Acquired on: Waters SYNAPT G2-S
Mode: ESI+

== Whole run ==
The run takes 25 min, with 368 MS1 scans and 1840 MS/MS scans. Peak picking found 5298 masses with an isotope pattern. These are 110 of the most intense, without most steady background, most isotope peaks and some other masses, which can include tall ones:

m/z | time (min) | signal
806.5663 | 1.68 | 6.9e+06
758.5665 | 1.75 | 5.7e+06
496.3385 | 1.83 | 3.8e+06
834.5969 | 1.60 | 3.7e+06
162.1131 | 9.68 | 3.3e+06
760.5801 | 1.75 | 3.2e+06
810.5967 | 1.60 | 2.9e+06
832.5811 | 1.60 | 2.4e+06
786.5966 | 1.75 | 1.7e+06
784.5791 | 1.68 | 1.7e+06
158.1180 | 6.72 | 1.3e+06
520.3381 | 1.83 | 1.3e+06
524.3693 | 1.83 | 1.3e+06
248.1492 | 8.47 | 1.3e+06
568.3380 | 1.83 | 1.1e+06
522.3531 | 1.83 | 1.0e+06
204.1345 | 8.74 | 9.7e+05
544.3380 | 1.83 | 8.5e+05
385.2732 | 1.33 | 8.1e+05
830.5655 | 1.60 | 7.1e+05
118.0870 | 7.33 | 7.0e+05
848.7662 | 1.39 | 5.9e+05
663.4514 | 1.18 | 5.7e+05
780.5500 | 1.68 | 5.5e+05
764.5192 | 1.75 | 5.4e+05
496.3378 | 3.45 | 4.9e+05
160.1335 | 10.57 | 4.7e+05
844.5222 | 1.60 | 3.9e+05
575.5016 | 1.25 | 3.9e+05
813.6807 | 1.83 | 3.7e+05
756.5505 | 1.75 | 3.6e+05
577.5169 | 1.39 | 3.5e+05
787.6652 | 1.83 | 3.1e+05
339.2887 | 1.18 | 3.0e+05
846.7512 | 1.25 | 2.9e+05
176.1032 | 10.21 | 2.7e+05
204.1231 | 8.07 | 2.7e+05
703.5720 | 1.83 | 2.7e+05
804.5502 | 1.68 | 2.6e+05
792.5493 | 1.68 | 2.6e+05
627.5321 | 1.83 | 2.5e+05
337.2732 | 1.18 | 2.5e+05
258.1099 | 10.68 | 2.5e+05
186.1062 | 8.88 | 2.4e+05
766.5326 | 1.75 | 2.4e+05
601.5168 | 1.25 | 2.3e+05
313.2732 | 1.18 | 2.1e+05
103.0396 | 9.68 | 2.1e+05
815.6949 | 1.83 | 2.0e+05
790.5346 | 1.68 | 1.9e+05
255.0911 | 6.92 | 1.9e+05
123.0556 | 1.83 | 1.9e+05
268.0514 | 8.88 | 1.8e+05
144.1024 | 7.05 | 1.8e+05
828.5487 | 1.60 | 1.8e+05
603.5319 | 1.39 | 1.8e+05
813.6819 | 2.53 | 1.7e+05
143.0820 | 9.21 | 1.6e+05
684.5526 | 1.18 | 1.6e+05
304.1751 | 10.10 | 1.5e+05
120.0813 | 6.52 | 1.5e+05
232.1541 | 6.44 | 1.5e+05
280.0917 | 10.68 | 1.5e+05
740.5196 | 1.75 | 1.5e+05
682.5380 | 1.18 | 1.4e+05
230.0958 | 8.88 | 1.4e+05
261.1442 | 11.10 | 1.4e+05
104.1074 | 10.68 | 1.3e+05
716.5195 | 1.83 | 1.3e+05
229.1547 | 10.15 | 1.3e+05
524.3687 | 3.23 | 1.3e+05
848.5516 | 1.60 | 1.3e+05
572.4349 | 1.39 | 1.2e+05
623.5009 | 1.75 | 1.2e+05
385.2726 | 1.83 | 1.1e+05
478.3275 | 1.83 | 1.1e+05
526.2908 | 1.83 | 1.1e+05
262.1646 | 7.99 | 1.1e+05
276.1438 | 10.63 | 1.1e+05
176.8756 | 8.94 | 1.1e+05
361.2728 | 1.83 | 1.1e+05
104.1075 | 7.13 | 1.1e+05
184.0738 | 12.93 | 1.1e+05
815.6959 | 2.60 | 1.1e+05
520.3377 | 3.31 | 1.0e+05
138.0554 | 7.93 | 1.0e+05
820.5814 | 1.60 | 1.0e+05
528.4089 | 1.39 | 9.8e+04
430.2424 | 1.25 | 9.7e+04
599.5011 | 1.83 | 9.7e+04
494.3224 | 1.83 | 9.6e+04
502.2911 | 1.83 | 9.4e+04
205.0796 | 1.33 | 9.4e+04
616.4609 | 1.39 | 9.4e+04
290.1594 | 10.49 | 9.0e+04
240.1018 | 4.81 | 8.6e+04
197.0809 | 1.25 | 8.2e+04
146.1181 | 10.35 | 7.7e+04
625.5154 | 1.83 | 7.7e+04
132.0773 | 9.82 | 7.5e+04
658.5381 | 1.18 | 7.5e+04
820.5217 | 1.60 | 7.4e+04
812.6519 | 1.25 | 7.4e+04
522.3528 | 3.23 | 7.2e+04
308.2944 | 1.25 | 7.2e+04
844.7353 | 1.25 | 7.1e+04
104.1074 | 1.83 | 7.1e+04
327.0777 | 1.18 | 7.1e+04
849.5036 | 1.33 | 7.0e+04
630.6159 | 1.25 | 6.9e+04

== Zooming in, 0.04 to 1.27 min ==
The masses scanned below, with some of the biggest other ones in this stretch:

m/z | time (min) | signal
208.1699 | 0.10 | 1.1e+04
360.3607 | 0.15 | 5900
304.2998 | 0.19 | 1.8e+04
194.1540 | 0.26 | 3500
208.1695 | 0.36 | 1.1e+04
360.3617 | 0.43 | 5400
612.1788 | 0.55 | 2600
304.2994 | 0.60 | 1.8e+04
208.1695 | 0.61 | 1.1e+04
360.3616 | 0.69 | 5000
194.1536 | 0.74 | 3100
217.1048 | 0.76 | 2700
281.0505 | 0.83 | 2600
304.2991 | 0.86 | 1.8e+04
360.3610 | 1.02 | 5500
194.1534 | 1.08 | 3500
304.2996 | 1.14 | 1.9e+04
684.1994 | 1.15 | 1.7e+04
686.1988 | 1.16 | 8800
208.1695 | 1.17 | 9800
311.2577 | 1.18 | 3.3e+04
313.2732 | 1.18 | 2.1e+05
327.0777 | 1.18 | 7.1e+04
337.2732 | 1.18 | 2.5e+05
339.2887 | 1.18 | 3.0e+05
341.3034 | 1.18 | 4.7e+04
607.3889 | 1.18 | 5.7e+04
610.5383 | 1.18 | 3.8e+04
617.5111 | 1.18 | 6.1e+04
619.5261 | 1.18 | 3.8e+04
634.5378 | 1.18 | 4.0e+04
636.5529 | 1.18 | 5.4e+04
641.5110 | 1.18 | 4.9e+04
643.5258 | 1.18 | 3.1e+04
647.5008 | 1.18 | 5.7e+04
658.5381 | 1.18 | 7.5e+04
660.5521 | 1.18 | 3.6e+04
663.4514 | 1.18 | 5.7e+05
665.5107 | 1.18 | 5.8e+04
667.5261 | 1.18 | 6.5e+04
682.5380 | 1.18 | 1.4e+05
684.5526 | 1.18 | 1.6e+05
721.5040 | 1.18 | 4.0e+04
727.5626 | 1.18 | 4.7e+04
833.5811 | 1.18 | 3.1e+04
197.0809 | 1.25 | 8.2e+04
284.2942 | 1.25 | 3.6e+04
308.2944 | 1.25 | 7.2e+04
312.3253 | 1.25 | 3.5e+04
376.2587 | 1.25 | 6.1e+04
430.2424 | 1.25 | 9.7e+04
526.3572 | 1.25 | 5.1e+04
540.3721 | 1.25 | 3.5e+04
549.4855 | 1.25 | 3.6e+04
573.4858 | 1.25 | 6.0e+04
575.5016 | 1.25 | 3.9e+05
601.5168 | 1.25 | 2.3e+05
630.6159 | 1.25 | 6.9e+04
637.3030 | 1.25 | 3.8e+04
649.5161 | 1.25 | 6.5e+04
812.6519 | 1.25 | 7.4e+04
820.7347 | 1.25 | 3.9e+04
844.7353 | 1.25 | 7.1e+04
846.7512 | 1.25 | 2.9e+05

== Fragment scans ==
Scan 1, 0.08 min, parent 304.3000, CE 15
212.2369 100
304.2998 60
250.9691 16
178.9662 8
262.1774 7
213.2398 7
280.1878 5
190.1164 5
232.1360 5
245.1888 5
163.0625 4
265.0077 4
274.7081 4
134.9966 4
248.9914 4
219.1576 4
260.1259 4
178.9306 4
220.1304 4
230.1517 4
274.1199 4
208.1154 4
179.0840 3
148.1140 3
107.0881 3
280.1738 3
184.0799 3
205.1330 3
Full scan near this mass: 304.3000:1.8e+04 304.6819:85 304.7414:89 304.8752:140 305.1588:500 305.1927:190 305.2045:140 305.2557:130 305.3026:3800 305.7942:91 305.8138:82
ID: Tentatively Benzododecinium, CCCCCCCCCCCC[N+](C)(C)Cc1ccccc1 or a related isomer (C21H38N, [M]+). Class: Benzene and substituted derivatives.

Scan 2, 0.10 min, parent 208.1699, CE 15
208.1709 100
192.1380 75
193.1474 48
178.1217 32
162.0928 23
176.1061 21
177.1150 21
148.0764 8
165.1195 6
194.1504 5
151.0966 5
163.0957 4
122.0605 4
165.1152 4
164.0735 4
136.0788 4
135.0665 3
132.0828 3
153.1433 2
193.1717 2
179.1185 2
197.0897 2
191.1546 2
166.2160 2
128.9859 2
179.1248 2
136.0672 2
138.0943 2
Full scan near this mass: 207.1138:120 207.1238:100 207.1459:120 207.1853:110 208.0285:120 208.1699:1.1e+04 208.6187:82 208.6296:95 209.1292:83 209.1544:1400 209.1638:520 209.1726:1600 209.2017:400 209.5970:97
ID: Ion formula probably C13H22NO+.
Structure candidates for C13H21NO [M+H]+, most likely first: CC(C)(C)c1ccc(O)c(C(C)(C)C)n1 (in silico): 0.13; not listed: 0.87

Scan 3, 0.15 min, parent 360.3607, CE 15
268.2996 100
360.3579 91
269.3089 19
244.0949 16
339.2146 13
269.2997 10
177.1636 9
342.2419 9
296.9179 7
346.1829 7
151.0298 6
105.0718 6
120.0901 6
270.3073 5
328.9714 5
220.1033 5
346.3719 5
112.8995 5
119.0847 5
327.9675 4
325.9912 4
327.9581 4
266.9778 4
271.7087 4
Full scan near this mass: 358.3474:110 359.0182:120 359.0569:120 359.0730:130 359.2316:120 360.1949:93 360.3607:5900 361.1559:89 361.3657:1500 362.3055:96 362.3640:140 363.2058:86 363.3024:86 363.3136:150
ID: Neutral losses: C3H9NO2 to 269.2997. Tentative formulas, best first: C25H46N+ 0.34.

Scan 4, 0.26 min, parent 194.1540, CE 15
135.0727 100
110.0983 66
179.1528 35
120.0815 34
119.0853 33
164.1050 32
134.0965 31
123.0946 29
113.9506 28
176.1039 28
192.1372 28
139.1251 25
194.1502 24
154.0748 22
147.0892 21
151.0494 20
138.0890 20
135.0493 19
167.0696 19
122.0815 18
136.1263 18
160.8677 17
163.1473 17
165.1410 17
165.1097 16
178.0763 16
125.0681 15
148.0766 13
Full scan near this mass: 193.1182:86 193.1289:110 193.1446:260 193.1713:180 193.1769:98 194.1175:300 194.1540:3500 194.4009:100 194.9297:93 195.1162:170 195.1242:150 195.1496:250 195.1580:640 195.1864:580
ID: Ion formula probably C12H20NO+. This scan alone may not settle the call. Much of the strong signal is not assigned to this ion.

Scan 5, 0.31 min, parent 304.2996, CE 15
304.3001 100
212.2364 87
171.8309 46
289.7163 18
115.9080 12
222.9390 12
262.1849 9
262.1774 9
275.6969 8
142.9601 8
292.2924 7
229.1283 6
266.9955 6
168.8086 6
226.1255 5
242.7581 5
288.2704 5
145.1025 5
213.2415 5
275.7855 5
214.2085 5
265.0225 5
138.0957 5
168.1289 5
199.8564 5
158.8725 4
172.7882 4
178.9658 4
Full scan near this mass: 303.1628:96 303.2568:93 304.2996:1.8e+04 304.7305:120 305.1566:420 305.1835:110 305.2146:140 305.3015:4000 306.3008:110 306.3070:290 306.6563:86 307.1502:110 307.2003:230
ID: Tentatively Benzododecinium, CCCCCCCCCCCC[N+](C)(C)Cc1ccccc1 or a related isomer (C21H38N, [M]+).

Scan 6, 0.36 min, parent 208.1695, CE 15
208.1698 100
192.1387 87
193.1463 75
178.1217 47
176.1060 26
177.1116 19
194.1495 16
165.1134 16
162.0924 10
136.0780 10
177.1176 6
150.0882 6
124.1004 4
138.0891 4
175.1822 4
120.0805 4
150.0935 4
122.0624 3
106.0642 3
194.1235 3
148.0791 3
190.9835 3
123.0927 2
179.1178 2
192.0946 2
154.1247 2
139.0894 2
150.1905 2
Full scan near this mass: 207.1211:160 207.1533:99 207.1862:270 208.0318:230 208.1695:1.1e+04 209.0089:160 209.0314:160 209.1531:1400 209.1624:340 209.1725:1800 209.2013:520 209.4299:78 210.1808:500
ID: Tentative formulas, best first: C13H22NO+ 0.69. Top candidate: [M+H]+ of C13H21NO.

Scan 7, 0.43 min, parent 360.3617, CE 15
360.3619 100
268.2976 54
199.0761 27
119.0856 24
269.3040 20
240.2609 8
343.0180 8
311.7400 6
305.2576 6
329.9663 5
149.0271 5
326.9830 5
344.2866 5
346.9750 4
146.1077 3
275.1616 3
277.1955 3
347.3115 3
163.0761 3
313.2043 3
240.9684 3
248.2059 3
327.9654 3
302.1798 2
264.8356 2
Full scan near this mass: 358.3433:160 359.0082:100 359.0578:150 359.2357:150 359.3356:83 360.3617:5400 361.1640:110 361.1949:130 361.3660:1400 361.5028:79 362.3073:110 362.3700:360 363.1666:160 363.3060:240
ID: Ion formula C25H46N+; adduct and structure open.

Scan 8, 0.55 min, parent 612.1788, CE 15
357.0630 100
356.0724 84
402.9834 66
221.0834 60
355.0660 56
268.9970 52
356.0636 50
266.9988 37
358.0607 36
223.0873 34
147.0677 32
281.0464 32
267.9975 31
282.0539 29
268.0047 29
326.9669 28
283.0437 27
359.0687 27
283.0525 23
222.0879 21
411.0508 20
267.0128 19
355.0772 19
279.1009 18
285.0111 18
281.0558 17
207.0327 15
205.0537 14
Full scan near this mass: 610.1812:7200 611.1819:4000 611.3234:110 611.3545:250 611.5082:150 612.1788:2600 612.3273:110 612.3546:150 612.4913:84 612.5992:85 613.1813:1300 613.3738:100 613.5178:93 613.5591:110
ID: Reads as siloxane background ion. This scan alone may not settle the call.

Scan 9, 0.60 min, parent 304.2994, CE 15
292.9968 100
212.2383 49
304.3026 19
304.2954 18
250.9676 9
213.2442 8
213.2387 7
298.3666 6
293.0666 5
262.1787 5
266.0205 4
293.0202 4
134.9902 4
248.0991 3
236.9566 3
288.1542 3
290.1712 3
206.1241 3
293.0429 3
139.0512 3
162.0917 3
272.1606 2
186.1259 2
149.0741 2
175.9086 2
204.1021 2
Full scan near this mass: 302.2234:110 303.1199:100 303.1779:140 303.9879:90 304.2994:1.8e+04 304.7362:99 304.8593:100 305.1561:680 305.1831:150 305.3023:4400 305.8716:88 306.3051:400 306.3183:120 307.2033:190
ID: Ion formula probably C21H38N+. Much of the strong signal is not assigned to this ion.

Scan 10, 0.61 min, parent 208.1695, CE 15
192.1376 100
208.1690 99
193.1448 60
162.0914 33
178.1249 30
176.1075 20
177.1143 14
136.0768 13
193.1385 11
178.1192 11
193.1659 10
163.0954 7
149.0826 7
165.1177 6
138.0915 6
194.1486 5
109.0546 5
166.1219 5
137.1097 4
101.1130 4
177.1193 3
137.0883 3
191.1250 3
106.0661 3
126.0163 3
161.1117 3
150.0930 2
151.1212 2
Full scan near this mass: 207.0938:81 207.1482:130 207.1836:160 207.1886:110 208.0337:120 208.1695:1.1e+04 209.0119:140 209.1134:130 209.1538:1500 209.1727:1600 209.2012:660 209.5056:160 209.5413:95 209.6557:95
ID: Ion formula probably C13H22NO+. This ion alone may not settle the call.

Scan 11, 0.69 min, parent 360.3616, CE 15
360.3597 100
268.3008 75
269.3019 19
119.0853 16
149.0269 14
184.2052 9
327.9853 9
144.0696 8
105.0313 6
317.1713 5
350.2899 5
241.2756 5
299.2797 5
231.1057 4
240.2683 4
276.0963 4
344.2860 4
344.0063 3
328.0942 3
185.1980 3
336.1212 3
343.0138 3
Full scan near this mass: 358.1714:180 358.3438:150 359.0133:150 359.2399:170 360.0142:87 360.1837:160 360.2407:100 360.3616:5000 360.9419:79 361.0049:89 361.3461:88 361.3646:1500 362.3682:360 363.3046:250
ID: By mass alone: 119.0853 C9H11+. Tentative formulas, best first: C25H46N+ 0.63.

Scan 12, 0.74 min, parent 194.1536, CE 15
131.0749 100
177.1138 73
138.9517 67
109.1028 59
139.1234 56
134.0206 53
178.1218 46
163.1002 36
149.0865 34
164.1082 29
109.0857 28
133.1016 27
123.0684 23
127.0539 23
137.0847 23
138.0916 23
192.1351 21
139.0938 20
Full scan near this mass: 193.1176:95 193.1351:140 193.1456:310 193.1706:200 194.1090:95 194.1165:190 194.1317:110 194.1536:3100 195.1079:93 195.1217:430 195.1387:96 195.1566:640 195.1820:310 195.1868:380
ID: Neutral losses: C4H8 to 138.0916. Ion formula probably C12H20NO+. Much of the strong signal is not assigned to this ion.

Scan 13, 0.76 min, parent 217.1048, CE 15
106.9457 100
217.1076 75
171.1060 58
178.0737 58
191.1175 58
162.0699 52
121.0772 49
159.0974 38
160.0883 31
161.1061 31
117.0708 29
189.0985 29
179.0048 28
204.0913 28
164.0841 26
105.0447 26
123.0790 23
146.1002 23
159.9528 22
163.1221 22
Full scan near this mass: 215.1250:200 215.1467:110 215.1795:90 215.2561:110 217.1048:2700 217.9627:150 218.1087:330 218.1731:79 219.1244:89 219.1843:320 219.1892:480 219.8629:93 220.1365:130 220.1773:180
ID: By mass alone: 117.0708 C9H9+, 105.0447 C6H5N2+.

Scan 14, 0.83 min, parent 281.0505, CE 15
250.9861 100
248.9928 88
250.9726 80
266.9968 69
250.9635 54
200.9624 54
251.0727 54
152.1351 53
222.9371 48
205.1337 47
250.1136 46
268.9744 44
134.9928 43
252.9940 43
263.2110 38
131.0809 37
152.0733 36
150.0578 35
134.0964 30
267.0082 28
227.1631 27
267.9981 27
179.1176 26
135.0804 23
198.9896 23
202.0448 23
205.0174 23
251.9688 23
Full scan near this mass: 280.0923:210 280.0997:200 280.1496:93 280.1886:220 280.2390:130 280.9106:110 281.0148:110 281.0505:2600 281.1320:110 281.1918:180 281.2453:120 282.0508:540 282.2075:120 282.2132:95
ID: Neutral losses: C6H10O4 to 134.9928.

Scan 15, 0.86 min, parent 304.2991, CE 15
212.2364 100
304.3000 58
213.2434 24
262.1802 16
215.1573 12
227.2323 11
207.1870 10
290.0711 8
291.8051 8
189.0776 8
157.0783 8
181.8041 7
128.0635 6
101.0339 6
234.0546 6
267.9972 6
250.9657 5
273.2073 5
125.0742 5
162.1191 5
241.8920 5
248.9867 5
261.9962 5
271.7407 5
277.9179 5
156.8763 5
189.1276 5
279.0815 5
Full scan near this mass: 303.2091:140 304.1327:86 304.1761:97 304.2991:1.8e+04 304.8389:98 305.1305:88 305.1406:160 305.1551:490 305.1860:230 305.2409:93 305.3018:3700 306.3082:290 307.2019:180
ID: Tentatively Benzododecinium, CCCCCCCCCCCC[N+](C)(C)Cc1ccccc1 or a related isomer (C21H38N, [M]+). Class: Benzene and substituted derivatives.

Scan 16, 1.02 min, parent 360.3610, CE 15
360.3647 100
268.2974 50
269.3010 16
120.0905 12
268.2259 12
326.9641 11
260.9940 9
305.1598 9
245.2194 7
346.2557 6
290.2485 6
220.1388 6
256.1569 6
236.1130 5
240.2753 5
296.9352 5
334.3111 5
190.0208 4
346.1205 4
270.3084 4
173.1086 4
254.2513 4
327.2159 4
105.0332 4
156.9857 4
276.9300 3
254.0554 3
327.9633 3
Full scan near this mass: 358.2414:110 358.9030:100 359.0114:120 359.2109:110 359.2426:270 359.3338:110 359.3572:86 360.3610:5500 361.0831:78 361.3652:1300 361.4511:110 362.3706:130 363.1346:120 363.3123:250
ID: Ion formula probably C25H46N+.

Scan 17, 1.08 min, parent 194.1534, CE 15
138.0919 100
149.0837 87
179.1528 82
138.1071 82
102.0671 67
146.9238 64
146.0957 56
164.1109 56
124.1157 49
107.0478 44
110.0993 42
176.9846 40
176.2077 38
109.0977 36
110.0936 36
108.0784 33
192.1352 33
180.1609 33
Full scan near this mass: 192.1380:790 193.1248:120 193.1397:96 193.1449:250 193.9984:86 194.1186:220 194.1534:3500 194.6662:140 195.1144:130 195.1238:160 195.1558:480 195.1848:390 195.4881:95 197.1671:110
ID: Neutral losses: C4H8 to 138.0919. Ion formula probably C12H20NO+. Much of the strong signal is not assigned to this ion.

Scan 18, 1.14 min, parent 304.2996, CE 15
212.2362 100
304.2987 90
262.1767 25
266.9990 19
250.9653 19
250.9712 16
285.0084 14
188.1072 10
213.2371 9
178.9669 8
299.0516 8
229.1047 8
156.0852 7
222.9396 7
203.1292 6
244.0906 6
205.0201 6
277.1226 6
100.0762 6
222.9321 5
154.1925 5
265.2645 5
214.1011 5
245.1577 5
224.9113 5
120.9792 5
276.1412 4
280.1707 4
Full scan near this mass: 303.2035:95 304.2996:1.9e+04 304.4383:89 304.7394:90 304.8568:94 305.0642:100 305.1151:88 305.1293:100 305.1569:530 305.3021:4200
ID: Tentatively Benzododecinium, CCCCCCCCCCCC[N+](C)(C)Cc1ccccc1 or a related isomer (C21H38N, [M]+).

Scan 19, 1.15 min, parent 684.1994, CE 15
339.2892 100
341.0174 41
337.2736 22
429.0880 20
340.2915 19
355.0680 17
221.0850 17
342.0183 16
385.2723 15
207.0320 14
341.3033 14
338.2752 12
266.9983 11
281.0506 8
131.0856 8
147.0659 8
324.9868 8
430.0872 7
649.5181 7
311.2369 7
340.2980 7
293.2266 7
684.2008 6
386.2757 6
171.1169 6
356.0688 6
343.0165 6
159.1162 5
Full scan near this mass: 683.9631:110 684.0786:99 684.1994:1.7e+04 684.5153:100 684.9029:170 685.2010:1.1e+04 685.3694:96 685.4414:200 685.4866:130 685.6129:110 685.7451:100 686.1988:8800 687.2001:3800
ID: Reads as siloxane background ion.

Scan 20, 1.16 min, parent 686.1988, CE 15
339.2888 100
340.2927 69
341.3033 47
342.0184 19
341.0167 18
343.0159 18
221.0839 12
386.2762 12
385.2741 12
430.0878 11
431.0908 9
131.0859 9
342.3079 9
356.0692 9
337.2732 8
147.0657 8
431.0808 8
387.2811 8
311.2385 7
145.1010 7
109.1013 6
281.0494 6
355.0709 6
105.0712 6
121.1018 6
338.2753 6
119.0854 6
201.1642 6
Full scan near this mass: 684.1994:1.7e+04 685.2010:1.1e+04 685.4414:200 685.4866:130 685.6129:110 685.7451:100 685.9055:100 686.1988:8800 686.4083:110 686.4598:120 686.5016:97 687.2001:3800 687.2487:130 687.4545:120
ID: By mass alone: 145.1010 C11H13+, 131.0859 C10H11+, 121.1018 C9H13+, 109.1013 C8H13+, 105.0712 C8H9+.

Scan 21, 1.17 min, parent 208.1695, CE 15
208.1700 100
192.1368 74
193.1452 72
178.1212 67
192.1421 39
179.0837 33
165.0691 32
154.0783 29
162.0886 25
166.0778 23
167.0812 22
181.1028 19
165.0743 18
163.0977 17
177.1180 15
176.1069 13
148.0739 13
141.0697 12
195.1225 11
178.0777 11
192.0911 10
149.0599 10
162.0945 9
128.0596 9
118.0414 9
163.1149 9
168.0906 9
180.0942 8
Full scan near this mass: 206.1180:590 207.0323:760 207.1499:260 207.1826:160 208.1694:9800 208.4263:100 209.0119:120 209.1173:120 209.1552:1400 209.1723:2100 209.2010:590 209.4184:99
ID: Ion formula probably C13H22NO+.

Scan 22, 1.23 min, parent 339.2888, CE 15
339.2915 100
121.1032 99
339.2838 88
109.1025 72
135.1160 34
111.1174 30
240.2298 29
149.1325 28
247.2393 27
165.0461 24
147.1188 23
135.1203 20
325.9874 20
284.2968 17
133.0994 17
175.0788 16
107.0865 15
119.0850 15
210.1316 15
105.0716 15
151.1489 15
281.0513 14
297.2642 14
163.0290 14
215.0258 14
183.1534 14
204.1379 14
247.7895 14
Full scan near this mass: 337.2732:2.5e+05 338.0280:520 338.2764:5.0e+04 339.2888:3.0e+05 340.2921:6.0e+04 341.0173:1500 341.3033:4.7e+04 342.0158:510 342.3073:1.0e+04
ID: Ion formula probably C21H39O3+. Much of the strong signal is not assigned to this ion.

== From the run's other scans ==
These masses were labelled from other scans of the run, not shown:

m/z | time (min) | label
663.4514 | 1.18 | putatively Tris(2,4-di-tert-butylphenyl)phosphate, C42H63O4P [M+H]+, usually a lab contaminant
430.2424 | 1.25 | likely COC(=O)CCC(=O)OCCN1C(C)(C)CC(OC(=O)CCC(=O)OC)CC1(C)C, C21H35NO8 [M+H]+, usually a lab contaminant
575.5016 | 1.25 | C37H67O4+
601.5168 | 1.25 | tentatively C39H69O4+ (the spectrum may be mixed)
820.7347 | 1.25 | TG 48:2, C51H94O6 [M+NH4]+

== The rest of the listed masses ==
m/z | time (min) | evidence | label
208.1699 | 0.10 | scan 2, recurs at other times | tentatively C13H22NO+ (perhaps background, or a peak's tail)
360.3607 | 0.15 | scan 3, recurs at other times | unknown (perhaps background, or a peak's tail)
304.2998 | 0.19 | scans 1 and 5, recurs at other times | tentatively Benzododecinium or an isomer, C21H38N [M]+, usually a lab contaminant (perhaps background, or a peak's tail)
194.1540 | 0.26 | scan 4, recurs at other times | tentatively C12H20NO+ (the spectrum may be mixed) (perhaps background, or a peak's tail)
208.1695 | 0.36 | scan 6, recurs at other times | unknown (perhaps background, or a peak's tail)
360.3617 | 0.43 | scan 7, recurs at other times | probably C25H46N+ (perhaps background, or a peak's tail)
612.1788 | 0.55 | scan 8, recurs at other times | probably a siloxane background ion (perhaps background, or a peak's tail)
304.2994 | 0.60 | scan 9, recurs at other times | tentatively C21H38N+ (the spectrum may be mixed) (perhaps background, or a peak's tail)
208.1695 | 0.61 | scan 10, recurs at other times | tentatively C13H22NO+ (perhaps background, or a peak's tail)
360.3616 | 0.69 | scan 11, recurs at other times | unknown (perhaps background, or a peak's tail)
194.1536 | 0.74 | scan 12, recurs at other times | tentatively C12H20NO+ (the spectrum may be mixed) (perhaps background, or a peak's tail)
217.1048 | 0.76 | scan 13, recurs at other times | unknown (perhaps background, or a peak's tail)
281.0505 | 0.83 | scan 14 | unknown
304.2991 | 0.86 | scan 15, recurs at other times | tentatively Benzododecinium or an isomer, C21H38N [M]+, usually a lab contaminant (perhaps background, or a peak's tail)
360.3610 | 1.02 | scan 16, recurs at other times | tentatively C25H46N+ (perhaps background, or a peak's tail)
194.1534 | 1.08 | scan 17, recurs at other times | tentatively C12H20NO+ (the spectrum may be mixed) (perhaps background, or a peak's tail)
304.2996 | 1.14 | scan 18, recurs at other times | tentatively Benzododecinium or an isomer, C21H38N [M]+, usually a lab contaminant (perhaps background, or a peak's tail)
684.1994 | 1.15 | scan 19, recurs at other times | probably a siloxane background ion (perhaps background, or a peak's tail)
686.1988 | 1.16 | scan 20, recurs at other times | unknown (perhaps background, or a peak's tail)
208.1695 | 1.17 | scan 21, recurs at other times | tentatively C13H22NO+ (perhaps background, or a peak's tail)
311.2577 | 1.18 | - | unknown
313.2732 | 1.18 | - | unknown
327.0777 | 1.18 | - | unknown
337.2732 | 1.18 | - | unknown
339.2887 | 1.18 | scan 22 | tentatively C21H39O3+ (the spectrum may be mixed)
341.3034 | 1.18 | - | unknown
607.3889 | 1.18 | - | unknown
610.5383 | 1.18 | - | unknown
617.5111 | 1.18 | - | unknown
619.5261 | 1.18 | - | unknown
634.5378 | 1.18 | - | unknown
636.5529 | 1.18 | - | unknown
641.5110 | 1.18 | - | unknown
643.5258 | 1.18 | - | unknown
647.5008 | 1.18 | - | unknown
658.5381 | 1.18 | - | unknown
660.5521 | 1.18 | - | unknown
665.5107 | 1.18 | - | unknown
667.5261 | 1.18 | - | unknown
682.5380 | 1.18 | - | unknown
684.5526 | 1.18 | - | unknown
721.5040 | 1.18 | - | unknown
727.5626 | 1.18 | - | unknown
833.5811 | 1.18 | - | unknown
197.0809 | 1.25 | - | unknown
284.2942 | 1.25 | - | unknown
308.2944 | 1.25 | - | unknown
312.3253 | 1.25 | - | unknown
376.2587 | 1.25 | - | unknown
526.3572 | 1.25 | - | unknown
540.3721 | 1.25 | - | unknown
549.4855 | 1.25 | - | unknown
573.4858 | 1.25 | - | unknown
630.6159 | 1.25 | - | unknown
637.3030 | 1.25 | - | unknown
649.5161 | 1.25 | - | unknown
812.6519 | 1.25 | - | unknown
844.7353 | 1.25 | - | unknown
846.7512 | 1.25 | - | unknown